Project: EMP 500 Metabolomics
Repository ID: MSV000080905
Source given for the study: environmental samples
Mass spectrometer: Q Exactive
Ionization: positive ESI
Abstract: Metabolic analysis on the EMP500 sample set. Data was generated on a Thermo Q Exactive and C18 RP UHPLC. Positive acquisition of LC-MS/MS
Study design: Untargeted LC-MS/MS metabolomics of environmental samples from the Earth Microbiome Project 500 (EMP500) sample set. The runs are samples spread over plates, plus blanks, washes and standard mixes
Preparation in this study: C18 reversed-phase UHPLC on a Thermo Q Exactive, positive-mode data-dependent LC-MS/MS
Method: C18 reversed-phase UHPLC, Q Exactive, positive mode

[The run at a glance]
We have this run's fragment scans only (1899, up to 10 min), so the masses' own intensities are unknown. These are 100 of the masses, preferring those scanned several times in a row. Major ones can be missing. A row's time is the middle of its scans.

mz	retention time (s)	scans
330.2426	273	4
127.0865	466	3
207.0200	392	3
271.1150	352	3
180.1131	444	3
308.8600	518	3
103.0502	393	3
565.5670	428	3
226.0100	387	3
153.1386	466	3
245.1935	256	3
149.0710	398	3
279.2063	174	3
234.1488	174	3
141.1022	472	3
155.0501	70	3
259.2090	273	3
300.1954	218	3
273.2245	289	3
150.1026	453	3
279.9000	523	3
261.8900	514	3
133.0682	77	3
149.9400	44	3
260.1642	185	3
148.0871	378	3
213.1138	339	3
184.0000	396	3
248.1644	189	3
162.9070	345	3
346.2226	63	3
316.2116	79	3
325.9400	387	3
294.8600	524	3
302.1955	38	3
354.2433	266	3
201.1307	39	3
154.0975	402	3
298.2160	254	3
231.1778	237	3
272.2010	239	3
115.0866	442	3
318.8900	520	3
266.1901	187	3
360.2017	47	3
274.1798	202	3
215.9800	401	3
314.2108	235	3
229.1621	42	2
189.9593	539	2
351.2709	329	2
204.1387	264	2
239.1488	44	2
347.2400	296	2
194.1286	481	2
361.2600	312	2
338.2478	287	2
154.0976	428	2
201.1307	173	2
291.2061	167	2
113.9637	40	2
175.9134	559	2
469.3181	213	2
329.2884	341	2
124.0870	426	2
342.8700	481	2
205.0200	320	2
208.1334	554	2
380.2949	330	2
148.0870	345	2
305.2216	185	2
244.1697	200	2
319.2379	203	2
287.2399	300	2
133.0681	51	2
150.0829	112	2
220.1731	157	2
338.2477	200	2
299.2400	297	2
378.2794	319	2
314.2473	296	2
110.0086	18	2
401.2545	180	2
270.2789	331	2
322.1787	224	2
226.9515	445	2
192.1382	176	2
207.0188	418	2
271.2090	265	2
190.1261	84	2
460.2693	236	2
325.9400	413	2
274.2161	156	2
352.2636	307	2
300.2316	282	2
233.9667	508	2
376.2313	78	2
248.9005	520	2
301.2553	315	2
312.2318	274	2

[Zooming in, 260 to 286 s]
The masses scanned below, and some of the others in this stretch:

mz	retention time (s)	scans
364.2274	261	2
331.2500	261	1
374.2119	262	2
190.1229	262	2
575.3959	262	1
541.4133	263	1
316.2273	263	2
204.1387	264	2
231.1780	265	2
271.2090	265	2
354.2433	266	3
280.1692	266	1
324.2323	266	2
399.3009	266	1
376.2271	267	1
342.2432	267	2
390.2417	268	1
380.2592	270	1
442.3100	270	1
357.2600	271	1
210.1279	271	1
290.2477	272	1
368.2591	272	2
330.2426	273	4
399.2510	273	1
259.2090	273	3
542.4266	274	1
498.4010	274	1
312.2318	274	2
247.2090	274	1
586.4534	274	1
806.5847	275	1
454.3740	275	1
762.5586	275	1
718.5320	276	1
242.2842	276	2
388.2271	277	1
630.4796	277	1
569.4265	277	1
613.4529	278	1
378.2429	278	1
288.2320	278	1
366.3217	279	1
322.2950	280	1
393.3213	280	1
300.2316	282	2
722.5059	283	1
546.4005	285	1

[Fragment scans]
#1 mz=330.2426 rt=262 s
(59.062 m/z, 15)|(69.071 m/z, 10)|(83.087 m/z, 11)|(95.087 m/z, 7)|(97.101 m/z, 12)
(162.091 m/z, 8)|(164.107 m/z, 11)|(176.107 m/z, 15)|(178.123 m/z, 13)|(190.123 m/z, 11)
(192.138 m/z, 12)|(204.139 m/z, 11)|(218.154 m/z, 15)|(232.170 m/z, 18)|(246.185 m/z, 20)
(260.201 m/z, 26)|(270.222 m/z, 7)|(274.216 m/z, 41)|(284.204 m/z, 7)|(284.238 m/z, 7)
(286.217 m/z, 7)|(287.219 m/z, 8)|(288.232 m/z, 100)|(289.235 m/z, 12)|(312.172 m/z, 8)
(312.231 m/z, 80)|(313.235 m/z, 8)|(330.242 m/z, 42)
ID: Likely formula C21H31NO2 ([M+H]+, ion C21H32NO2+). (p = 0.81).
Peak formulas, by exact mass: 83.087 = C6H11+; 95.087 = C7H11+; 97.101 = C7H13+; 162.091 = C10H12NO+; 164.107 = C10H14NO+; 176.107 = C11H14NO+; 178.123 = C11H16NO+; 190.123 = C12H16NO+; 192.138 = C12H18NO+; 204.139 = C13H18NO+; 218.154 = C14H20NO+; 232.170 = C15H22NO+ (loss of C6H10O); 246.185 = C16H24NO+ (loss of C5H8O); 260.201 = C17H26NO+ (loss of C4H6O); 270.222 = C19H28N+ (loss of C2H4O2); 274.216 = C18H28NO+ (loss of C3H4O); 284.238 = C20H30N+ (loss of CH2O2); 286.217 = C19H28NO+ (loss of C2H4O); 288.232 = C19H30NO+ (loss of C2H2O); 312.231 = C21H30NO+ (loss of H2O); 330.242 = C21H32NO2+ precursor

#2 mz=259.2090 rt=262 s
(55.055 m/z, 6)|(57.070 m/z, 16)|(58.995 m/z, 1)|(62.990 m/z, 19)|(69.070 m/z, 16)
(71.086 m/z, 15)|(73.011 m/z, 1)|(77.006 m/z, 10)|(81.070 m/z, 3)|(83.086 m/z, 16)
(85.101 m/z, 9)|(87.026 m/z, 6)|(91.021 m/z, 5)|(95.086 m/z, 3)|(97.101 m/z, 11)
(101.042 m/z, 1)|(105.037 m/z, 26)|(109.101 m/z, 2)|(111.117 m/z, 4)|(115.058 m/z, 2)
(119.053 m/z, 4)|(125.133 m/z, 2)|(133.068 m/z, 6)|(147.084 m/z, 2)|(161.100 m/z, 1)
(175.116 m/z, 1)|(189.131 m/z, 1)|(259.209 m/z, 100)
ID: Ion formula probably C15H31OS+. (p = 0.59).
Peak formulas, by exact mass: 55.055 = C4H7+; 57.070 = C4H9+; 58.995 = C2H3S+; 62.990 = CH3OS+; 69.070 = C5H9+; 71.086 = C5H11+; 73.011 = C3H5S+; 77.006 = C2H5OS+; 81.070 = C6H9+; 83.086 = C6H11+; 85.101 = C6H13+; 87.026 = C4H7S+; 91.021 = C3H7OS+; 95.086 = C7H11+; 97.101 = C7H13+; 101.042 = C5H9S+; 105.037 = C4H9OS+; 109.101 = C8H13+; 111.117 = C8H15+; 115.058 = C6H11S+; 119.053 = C5H11OS+; 125.133 = C9H17+; 133.068 = C6H13OS+; 147.084 = C7H15OS+; 161.100 = C8H17OS+ (loss of C7H14); 175.116 = C9H19OS+ (loss of C6H12); 189.131 = C10H21OS+ (loss of C5H10); 259.209 = C15H31OS+ precursor
Possible structures for C15H30OS [M+H]+ (probability): 1-sulfinylpentadecane, CCCCCCCCCCCCCCC=S=O: 0.10; other: 0.90

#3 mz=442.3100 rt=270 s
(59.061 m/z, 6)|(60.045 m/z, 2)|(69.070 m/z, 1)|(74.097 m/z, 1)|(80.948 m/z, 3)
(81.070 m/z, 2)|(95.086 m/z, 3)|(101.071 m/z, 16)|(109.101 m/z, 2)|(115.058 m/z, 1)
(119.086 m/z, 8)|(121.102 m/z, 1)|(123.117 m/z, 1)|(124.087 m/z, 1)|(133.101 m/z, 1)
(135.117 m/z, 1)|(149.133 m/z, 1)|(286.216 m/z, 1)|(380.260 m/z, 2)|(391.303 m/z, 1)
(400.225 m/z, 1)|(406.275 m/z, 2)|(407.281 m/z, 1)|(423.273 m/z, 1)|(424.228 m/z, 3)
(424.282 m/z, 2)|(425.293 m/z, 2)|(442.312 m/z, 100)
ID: By mass alone: 135.117 C10H15+, 133.101 C10H13+, 123.117 C9H15+, 121.102 C9H13+, 119.086 C9H11+, 109.101 C8H13+, 101.071 C4H9N2O+, 95.086 C7H11+, 81.070 C6H9+, 69.070 C5H9+, 60.045 C2H6NO+, 59.061 C2H7N2+. No confident formula. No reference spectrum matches.

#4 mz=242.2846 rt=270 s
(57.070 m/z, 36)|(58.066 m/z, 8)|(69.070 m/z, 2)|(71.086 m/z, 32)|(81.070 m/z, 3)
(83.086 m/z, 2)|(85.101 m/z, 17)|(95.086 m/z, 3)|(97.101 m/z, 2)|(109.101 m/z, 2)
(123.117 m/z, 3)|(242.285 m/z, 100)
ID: The ion is C16H36N+. (p = 1.00).
Peak formulas, by exact mass: 57.070 = C4H9+; 58.066 = C3H8N+; 69.070 = C5H9+; 71.086 = C5H11+; 83.086 = C6H11+; 85.101 = C6H13+; 97.101 = C7H13+; 242.285 = C16H36N+ precursor

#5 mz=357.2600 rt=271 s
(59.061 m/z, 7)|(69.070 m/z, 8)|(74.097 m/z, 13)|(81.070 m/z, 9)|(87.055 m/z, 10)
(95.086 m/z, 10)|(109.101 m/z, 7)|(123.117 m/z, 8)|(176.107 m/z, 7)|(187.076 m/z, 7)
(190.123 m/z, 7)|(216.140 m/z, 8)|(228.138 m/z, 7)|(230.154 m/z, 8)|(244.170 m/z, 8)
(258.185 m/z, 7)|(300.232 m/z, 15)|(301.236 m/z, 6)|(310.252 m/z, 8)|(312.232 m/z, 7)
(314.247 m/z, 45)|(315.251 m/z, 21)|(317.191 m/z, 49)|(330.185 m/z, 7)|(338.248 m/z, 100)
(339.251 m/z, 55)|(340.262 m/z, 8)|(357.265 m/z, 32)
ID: Losses from the precursor: H2O to 339.251. By mass alone: 123.117 C9H15+, 109.101 C8H13+, 95.086 C7H11+, 87.055 C3H7N2O+, 81.070 C6H9+, 74.097 C4H12N+, 69.070 C5H9+, 59.061 C2H7N2+. No confident formula. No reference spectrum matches.

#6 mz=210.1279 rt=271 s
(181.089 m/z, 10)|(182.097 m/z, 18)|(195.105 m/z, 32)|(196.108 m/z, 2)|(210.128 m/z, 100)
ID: Likely formula C15H15N ([M+H]+, ion C15H16N+). (p = 0.99).
Peak formulas, by exact mass: 181.089 = C13H11N+•; 182.097 = C13H12N+ (loss of C2H4); 195.105 = C14H13N+•; 210.128 = C15H16N+ precursor

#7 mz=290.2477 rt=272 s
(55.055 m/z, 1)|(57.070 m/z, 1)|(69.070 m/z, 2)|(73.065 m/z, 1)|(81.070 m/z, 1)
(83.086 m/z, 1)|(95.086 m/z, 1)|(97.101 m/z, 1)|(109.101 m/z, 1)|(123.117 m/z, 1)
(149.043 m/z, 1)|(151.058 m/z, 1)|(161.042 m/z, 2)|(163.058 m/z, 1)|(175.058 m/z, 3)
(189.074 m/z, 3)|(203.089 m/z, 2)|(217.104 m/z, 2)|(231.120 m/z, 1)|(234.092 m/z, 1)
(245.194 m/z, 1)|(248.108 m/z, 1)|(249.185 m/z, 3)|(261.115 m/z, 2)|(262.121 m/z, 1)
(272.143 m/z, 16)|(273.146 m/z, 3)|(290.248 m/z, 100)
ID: Ion formula probably C19H32NO+. This scan alone may not settle the call.

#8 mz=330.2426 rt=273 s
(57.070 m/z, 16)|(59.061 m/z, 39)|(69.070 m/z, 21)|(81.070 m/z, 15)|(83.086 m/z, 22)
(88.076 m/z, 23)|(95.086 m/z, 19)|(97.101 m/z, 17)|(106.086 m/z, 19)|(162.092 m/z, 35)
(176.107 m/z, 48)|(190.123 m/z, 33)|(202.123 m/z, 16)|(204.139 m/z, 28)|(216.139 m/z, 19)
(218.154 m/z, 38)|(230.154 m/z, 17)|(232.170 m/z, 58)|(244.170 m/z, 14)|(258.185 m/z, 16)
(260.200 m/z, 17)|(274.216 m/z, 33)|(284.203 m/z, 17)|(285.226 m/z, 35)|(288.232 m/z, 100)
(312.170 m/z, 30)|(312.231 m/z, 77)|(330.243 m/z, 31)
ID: Likely formula C21H31NO2 ([M+H]+, ion C21H32NO2+). (p = 0.83).
Peak formulas, by exact mass: 57.070 = C4H9+; 69.070 = C5H9+; 81.070 = C6H9+; 83.086 = C6H11+; 88.076 = C4H10NO+; 95.086 = C7H11+; 97.101 = C7H13+; 106.086 = C4H12NO2+; 162.092 = C10H12NO+; 176.107 = C11H14NO+; 190.123 = C12H16NO+; 202.123 = C13H16NO+; 204.139 = C13H18NO+; 216.139 = C14H18NO+; 218.154 = C14H20NO+; 230.154 = C15H20NO+; 232.170 = C15H22NO+ (loss of C6H10O); 244.170 = C16H22NO+ (loss of C5H10O); 258.185 = C17H24NO+ (loss of C4H8O); 260.200 = C17H26NO+ (loss of C4H6O); 274.216 = C18H28NO+ (loss of C3H4O); 288.232 = C19H30NO+ (loss of C2H2O); 312.231 = C21H30NO+ (loss of H2O); 330.243 = C21H32NO2+ precursor

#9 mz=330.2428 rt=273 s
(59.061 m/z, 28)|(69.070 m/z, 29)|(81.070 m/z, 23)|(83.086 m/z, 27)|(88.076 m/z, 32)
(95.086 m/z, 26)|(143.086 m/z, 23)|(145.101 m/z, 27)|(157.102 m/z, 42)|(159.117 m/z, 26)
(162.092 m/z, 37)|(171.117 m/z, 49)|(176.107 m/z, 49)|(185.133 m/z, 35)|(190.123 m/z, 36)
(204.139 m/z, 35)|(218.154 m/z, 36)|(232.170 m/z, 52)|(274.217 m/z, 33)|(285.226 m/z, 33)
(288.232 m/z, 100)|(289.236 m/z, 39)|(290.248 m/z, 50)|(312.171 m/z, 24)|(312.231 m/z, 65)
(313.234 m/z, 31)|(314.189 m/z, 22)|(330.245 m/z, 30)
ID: Likely formula C21H31NO2 ([M+H]+, ion C21H32NO2+). (p = 0.80).
Peak formulas, by exact mass: 69.070 = C5H9+; 81.070 = C6H9+; 83.086 = C6H11+; 88.076 = C4H10NO+; 95.086 = C7H11+; 143.086 = C11H11+; 145.101 = C11H13+; 157.102 = C12H13+; 159.117 = C12H15+; 162.092 = C10H12NO+; 171.117 = C13H15+; 176.107 = C11H14NO+; 185.133 = C14H17+; 190.123 = C12H16NO+; 204.139 = C13H18NO+; 218.154 = C14H20NO+; 232.170 = C15H22NO+ (loss of C6H10O); 274.217 = C18H28NO+ (loss of C3H4O); 288.232 = C19H30NO+ (loss of C2H2O); 312.231 = C21H30NO+ (loss of H2O); 330.245 = C21H32NO2+ precursor

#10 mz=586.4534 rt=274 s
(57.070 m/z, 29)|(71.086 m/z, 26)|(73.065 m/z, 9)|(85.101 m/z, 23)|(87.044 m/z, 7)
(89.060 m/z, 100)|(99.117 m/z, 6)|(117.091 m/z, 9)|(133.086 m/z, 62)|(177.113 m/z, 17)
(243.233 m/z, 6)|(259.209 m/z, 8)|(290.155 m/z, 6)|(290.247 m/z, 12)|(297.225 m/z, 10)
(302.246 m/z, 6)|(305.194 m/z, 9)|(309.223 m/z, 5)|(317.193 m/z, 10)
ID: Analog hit: Polidocanol | CCCCCCCCCCCCOCCOCCOCCOCCOCCOCCOCCOCCOCCO | [M+NH4]+ | delta -14.0157 | -CH2. Likely C29H60O10, observed as [M+NH4]+. The formula is firmer than the structure.
Peak formulas, by exact mass: 57.070 = C4H9+; 71.086 = C5H11+; 73.065 = C4H9O+; 85.101 = C6H13+; 87.044 = C4H7O2+; 89.060 = C4H9O2+; 99.117 = C7H15+; 117.091 = C6H13O2+; 133.086 = C6H13O3+; 177.113 = C8H17O4+; 243.233 = C15H31O2+

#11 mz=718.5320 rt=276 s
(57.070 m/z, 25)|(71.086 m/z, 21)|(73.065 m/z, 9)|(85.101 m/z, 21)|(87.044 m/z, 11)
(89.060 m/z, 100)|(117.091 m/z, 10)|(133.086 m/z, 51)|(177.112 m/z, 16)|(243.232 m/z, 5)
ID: Likely formula C35H72O13 ([M+NH4]+, ion C35H76NO13+). (p = 0.99).
Peak formulas, by exact mass: 57.070 = C4H9+; 71.086 = C5H11+; 73.065 = C4H9O+; 85.101 = C6H13+; 87.044 = C4H7O2+; 89.060 = C4H9O2+; 117.091 = C6H13O2+; 133.086 = C6H13O3+; 177.112 = C8H17O4+; 243.232 = C15H31O2+
Possible structures for C35H72O13 [M+NH4]+ (probability): CCCCCCCCCCCOCCOCCOCCOCCOCCOCCOCCOCCOCCOCCOCCOCCO: 0.48; other: 0.52

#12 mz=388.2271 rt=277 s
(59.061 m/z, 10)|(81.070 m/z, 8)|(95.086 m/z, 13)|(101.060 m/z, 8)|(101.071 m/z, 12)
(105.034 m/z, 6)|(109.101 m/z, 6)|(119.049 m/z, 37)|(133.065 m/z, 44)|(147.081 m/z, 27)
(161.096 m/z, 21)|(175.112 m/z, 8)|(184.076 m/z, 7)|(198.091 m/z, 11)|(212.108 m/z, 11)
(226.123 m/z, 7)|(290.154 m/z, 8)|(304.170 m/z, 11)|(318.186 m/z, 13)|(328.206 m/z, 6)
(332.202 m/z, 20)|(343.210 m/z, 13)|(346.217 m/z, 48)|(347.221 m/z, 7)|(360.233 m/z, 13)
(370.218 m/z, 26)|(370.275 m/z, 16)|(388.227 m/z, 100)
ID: Ion formula probably C26H30NO2+. (p = 0.54).
Peak formulas, by exact mass: 81.070 = C6H9+; 95.086 = C7H11+; 101.060 = C5H9O2+; 105.034 = C7H5O+; 109.101 = C8H13+; 119.049 = C8H7O+; 133.065 = C9H9O+; 147.081 = C10H11O+; 161.096 = C11H13O+; 175.112 = C12H15O+; 184.076 = C12H10NO+; 198.091 = C13H12NO+; 212.108 = C14H14NO+; 226.123 = C15H16NO+; 290.154 = C20H20NO+ (loss of C6H10O); 304.170 = C21H22NO+ (loss of C5H8O); 318.186 = C22H24NO+ (loss of C4H6O); 328.206 = C24H26N+ (loss of C2H4O2); 332.202 = C23H26NO+ (loss of C3H4O); 346.217 = C24H28NO+ (loss of C2H2O); 360.233 = C25H30NO+ (loss of CO); 370.218 = C26H28NO+ (loss of H2O); 388.227 = C26H30NO2+ precursor

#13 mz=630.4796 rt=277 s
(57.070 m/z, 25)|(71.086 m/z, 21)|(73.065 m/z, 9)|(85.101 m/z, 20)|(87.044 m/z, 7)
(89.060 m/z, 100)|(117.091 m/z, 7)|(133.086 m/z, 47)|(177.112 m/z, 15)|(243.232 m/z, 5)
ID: [M+NH4]+ of C31H64O11; a weak lead is CCCCCCCCCCCOCCOCCOCCOCCOCCOCCOCCOCCOCCOCCO or something close to it. (p = 0.61).
Peak formulas, by exact mass: 57.070 = C4H9+; 71.086 = C5H11+; 73.065 = C4H9O+; 85.101 = C6H13+; 87.044 = C4H7O2+; 89.060 = C4H9O2+; 117.091 = C6H13O2+; 133.086 = C6H13O3+; 177.112 = C8H17O4+; 243.232 = C15H31O2+

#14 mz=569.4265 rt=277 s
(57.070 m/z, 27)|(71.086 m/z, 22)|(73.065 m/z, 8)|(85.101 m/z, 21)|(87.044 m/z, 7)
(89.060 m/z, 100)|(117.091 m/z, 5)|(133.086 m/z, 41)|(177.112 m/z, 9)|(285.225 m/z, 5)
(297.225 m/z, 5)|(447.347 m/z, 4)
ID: Elutes with scan 10, and together they fit one molecule, C29H60O10, as [M+NH4]+ there and [M+H]+ here. [M+H]+ of C29H60O10; a weak lead is CCCCCCCCCCCOCCOCCOCCOCCOCCOCCOCCOCCOCCO or something close to it. (p = 0.53).
Peak formulas, by exact mass: 57.070 = C4H9+; 71.086 = C5H11+; 73.065 = C4H9O+; 85.101 = C6H13+; 87.044 = C4H7O2+; 89.060 = C4H9O2+; 117.091 = C6H13O2+; 133.086 = C6H13O3+; 177.112 = C8H17O4+

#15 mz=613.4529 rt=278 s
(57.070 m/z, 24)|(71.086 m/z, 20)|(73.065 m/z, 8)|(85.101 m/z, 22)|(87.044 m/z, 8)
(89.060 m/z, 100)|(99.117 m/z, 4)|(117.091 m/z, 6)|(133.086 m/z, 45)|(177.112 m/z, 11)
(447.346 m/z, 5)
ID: Elutes with scan 13, and together they fit one molecule, C31H64O11, as [M+NH4]+ there and [M+H]+ here. So this ion is probably C31H65O11+.
Peak formulas, by exact mass: 57.070 = C4H9+; 71.086 = C5H11+; 73.065 = C4H9O+; 85.101 = C6H13+; 87.044 = C4H7O2+; 89.060 = C4H9O2+; 99.117 = C7H15+; 117.091 = C6H13O2+; 133.086 = C6H13O3+; 177.112 = C8H17O4+
Possible structures for C31H64O11 [M+H]+ (probability): CCCCCCCCCCCOCCOCCOCCOCCOCCOCCOCCOCCOCCOCCO: 0.17; CCCCCCCCCCOCCCOCCOCCOCCOCCOCCOCCOCCOCCOCCO (in silico): 0.06; CCCCCCCCCCOCC(C)OCCOCCOCCOCCOCCOCCOCCOCCOCCO (in silico): 0.03; other: 0.74

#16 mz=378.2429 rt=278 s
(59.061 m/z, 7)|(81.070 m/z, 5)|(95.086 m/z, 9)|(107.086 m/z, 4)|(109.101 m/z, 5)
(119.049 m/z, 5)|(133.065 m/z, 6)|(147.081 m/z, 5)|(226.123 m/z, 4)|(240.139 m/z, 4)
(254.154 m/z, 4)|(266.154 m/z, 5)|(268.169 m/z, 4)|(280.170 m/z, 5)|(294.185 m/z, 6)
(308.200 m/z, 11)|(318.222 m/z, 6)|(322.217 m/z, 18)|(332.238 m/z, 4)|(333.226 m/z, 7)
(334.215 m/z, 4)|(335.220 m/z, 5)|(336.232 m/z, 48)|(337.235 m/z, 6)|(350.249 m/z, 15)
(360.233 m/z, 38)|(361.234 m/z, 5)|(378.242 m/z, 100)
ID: The ion is C25H32NO2+. (p = 0.97).
Peak formulas, by exact mass: 81.070 = C6H9+; 95.086 = C7H11+; 107.086 = C8H11+; 109.101 = C8H13+; 119.049 = C8H7O+; 133.065 = C9H9O+; 147.081 = C10H11O+; 226.123 = C15H16NO+; 240.139 = C16H18NO+; 254.154 = C17H20NO+; 266.154 = C18H20NO+; 268.169 = C18H22NO+; 280.170 = C19H22NO+ (loss of C6H10O); 294.185 = C20H24NO+ (loss of C5H8O); 308.200 = C21H26NO+ (loss of C4H6O); 318.222 = C23H28N+ (loss of C2H4O2); 322.217 = C22H28NO+ (loss of C3H4O); 332.238 = C24H30N+ (loss of CH2O2); 334.215 = C23H28NO+ (loss of C2H4O); 336.232 = C23H30NO+ (loss of C2H2O); 350.249 = C24H32NO+ (loss of CO); 360.233 = C25H30NO+ (loss of H2O); 378.242 = C25H32NO2+ precursor

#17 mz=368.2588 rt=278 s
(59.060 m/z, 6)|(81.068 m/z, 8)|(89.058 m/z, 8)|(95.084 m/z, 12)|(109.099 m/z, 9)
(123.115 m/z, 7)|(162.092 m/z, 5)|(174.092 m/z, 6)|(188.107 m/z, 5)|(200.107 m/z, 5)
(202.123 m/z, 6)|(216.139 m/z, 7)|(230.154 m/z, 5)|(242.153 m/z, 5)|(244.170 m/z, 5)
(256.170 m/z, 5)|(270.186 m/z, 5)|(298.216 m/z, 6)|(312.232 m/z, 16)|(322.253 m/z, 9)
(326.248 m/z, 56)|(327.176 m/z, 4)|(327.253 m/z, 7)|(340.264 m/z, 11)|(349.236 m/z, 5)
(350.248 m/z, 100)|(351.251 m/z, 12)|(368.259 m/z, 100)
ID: Ion formula probably C24H34NO2+. (p = 0.85).
Peak formulas, by exact mass: 162.092 = C10H12NO+; 174.092 = C11H12NO+; 188.107 = C12H14NO+; 200.107 = C13H14NO+; 202.123 = C13H16NO+; 216.139 = C14H18NO+; 230.154 = C15H20NO+; 242.153 = C16H20NO+; 244.170 = C16H22NO+; 256.170 = C17H22NO+; 270.186 = C18H24NO+ (loss of C6H10O); 298.216 = C20H28NO+ (loss of C4H6O); 312.232 = C21H30NO+ (loss of C3H4O); 322.253 = C23H32N+ (loss of CH2O2); 326.248 = C22H32NO+ (loss of C2H2O); 340.264 = C23H34NO+ (loss of CO); 350.248 = C24H32NO+ (loss of H2O); 368.259 = C24H34NO2+ precursor

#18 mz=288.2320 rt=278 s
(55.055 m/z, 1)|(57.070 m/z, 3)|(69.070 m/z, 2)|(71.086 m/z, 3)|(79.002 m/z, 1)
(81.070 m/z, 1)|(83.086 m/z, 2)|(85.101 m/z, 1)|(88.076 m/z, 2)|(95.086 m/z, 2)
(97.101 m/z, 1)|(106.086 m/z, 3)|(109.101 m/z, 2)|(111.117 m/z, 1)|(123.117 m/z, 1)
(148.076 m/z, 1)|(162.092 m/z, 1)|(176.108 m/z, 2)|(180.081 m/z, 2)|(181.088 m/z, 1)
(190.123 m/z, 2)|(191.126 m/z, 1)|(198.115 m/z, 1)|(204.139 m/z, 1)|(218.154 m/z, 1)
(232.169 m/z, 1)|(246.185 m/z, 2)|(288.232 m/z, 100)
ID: Losses from the precursor: C3H6 to 246.185, C4H8 to 232.169. By mass alone: 123.117 C9H15+, 111.117 C8H15+, 109.101 C8H13+, 97.101 C7H13+, 95.086 C7H11+, 88.076 C4H10NO+, 85.101 C6H13+, 83.086 C6H11+, 81.070 C6H9+, 71.086 C5H11+, 69.070 C5H9+, 57.070 C4H9+, 55.055 C4H7+. No confident formula. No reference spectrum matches.

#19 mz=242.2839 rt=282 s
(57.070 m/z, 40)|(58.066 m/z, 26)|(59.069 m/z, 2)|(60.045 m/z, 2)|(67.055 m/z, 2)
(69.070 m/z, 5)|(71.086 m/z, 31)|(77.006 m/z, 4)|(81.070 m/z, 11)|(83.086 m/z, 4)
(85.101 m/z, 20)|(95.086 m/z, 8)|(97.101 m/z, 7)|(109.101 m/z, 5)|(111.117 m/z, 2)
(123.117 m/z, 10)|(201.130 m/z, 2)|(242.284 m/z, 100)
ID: The ion is C16H36N+. (p = 1.00).
Peak formulas, by exact mass: 57.070 = C4H9+; 69.070 = C5H9+; 71.086 = C5H11+; 83.086 = C6H11+; 85.101 = C6H13+; 97.101 = C7H13+; 111.117 = C8H15+; 242.284 = C16H36N+ precursor

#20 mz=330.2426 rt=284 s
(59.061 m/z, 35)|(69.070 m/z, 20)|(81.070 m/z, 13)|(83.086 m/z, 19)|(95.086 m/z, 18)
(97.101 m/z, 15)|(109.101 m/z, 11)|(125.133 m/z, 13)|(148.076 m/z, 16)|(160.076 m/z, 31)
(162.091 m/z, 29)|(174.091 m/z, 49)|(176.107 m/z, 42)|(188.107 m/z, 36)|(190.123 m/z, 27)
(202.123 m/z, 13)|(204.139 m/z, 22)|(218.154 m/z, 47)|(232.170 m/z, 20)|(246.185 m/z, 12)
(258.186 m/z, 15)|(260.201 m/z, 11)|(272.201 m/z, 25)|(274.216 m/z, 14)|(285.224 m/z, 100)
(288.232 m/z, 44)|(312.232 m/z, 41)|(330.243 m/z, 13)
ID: Likely formula C21H31NO2 ([M+H]+, ion C21H32NO2+). (p = 0.81).
Peak formulas, by exact mass: 69.070 = C5H9+; 81.070 = C6H9+; 83.086 = C6H11+; 95.086 = C7H11+; 97.101 = C7H13+; 109.101 = C8H13+; 125.133 = C9H17+; 148.076 = C9H10NO+; 160.076 = C10H10NO+; 162.091 = C10H12NO+; 174.091 = C11H12NO+; 176.107 = C11H14NO+; 188.107 = C12H14NO+; 190.123 = C12H16NO+; 202.123 = C13H16NO+; 204.139 = C13H18NO+; 218.154 = C14H20NO+; 232.170 = C15H22NO+ (loss of C6H10O); 246.185 = C16H24NO+ (loss of C5H8O); 258.186 = C17H24NO+ (loss of C4H8O); 260.201 = C17H26NO+ (loss of C4H6O); 272.201 = C18H26NO+ (loss of C3H6O); 274.216 = C18H28NO+ (loss of C3H4O); 288.232 = C19H30NO+ (loss of C2H2O); 312.232 = C21H30NO+ (loss of H2O); 330.243 = C21H32NO2+ precursor

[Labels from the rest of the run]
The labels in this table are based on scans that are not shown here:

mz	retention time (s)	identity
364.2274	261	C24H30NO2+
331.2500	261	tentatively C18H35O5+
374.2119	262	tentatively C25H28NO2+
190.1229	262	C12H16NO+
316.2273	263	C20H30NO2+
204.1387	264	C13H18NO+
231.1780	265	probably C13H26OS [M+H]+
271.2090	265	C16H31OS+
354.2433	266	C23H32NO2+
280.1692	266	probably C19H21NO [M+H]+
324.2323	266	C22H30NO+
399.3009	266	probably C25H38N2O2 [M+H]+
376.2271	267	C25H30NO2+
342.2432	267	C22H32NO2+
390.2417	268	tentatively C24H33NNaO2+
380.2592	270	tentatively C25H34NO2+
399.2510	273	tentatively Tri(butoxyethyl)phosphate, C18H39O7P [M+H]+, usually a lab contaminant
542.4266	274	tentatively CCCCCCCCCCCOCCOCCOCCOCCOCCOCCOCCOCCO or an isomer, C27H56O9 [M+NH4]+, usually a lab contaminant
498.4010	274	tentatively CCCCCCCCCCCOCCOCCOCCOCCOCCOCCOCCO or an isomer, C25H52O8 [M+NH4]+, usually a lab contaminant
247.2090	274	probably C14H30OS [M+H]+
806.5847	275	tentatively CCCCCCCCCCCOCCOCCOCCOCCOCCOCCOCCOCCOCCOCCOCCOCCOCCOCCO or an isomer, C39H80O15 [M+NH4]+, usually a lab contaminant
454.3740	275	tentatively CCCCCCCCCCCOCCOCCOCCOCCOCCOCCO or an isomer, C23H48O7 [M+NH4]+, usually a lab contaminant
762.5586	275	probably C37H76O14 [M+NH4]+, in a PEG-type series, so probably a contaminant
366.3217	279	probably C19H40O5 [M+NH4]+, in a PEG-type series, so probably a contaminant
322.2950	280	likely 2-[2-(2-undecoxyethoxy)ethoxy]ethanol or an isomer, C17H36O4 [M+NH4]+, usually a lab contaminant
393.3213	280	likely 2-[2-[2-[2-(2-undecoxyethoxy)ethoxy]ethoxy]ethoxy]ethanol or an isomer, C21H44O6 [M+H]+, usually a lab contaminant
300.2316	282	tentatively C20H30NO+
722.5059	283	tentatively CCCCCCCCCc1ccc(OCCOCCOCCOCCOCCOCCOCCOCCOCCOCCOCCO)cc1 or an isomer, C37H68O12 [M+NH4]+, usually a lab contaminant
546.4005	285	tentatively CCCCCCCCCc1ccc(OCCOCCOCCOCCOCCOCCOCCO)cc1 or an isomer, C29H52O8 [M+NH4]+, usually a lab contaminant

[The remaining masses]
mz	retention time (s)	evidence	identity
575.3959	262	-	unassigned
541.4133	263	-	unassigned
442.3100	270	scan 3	unassigned
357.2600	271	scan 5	unassigned
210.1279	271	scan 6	probably C15H15N [M+H]+
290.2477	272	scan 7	tentatively C19H32NO+
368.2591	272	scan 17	tentatively C24H34NO2+
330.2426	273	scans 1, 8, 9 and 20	probably C21H31NO2 [M+H]+
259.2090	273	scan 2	tentatively C15H31OS+
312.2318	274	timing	probably [M+H-H2O]+ of the molecule that gives 330.2426 (C21H31NO2)
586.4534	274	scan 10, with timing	probably [M+NH4]+ of the molecule that gives 569.4265 (tentatively CCCCCCCCCCCOCCOCCOCCOCCOCCOCCOCCOCCOCCO or an isomer), usually a lab contaminant
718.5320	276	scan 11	probably C35H72O13 [M+NH4]+, in a PEG-type series, so probably a contaminant
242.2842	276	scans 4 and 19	C16H36N+
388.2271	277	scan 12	tentatively C26H30NO2+
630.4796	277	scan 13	tentatively CCCCCCCCCCCOCCOCCOCCOCCOCCOCCOCCOCCOCCOCCO or an isomer, C31H64O11 [M+NH4]+, usually a lab contaminant
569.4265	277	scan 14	tentatively CCCCCCCCCCCOCCOCCOCCOCCOCCOCCOCCOCCOCCO or an isomer, C29H60O10 [M+H]+, usually a lab contaminant
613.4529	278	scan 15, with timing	probably [M+H]+ of the molecule that gives 630.4796 (tentatively CCCCCCCCCCCOCCOCCOCCOCCOCCOCCOCCOCCOCCOCCO or an isomer), usually a lab contaminant
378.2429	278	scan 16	C25H32NO2+
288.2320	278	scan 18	unassigned

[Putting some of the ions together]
- At 273 s, 2 masses probably come from one molecule, C21H31NO2: 330.2426 [M+H]+ and 312.2318 [M+H-H2O]+.
- At 277 s, 2 masses probably come from one molecule, tentatively CCCCCCCCCCCOCCOCCOCCOCCOCCOCCOCCOCCOCCOCCO or an isomer (C31H64O11), usually a lab contaminant: 630.4796 [M+NH4]+ and 613.4529 [M+H]+.
- At 277 s, 2 masses probably come from one molecule, tentatively CCCCCCCCCCCOCCOCCOCCOCCOCCOCCOCCOCCOCCO or an isomer (C29H60O10), usually a lab contaminant: 569.4265 [M+H]+ and 586.4534 [M+NH4]+.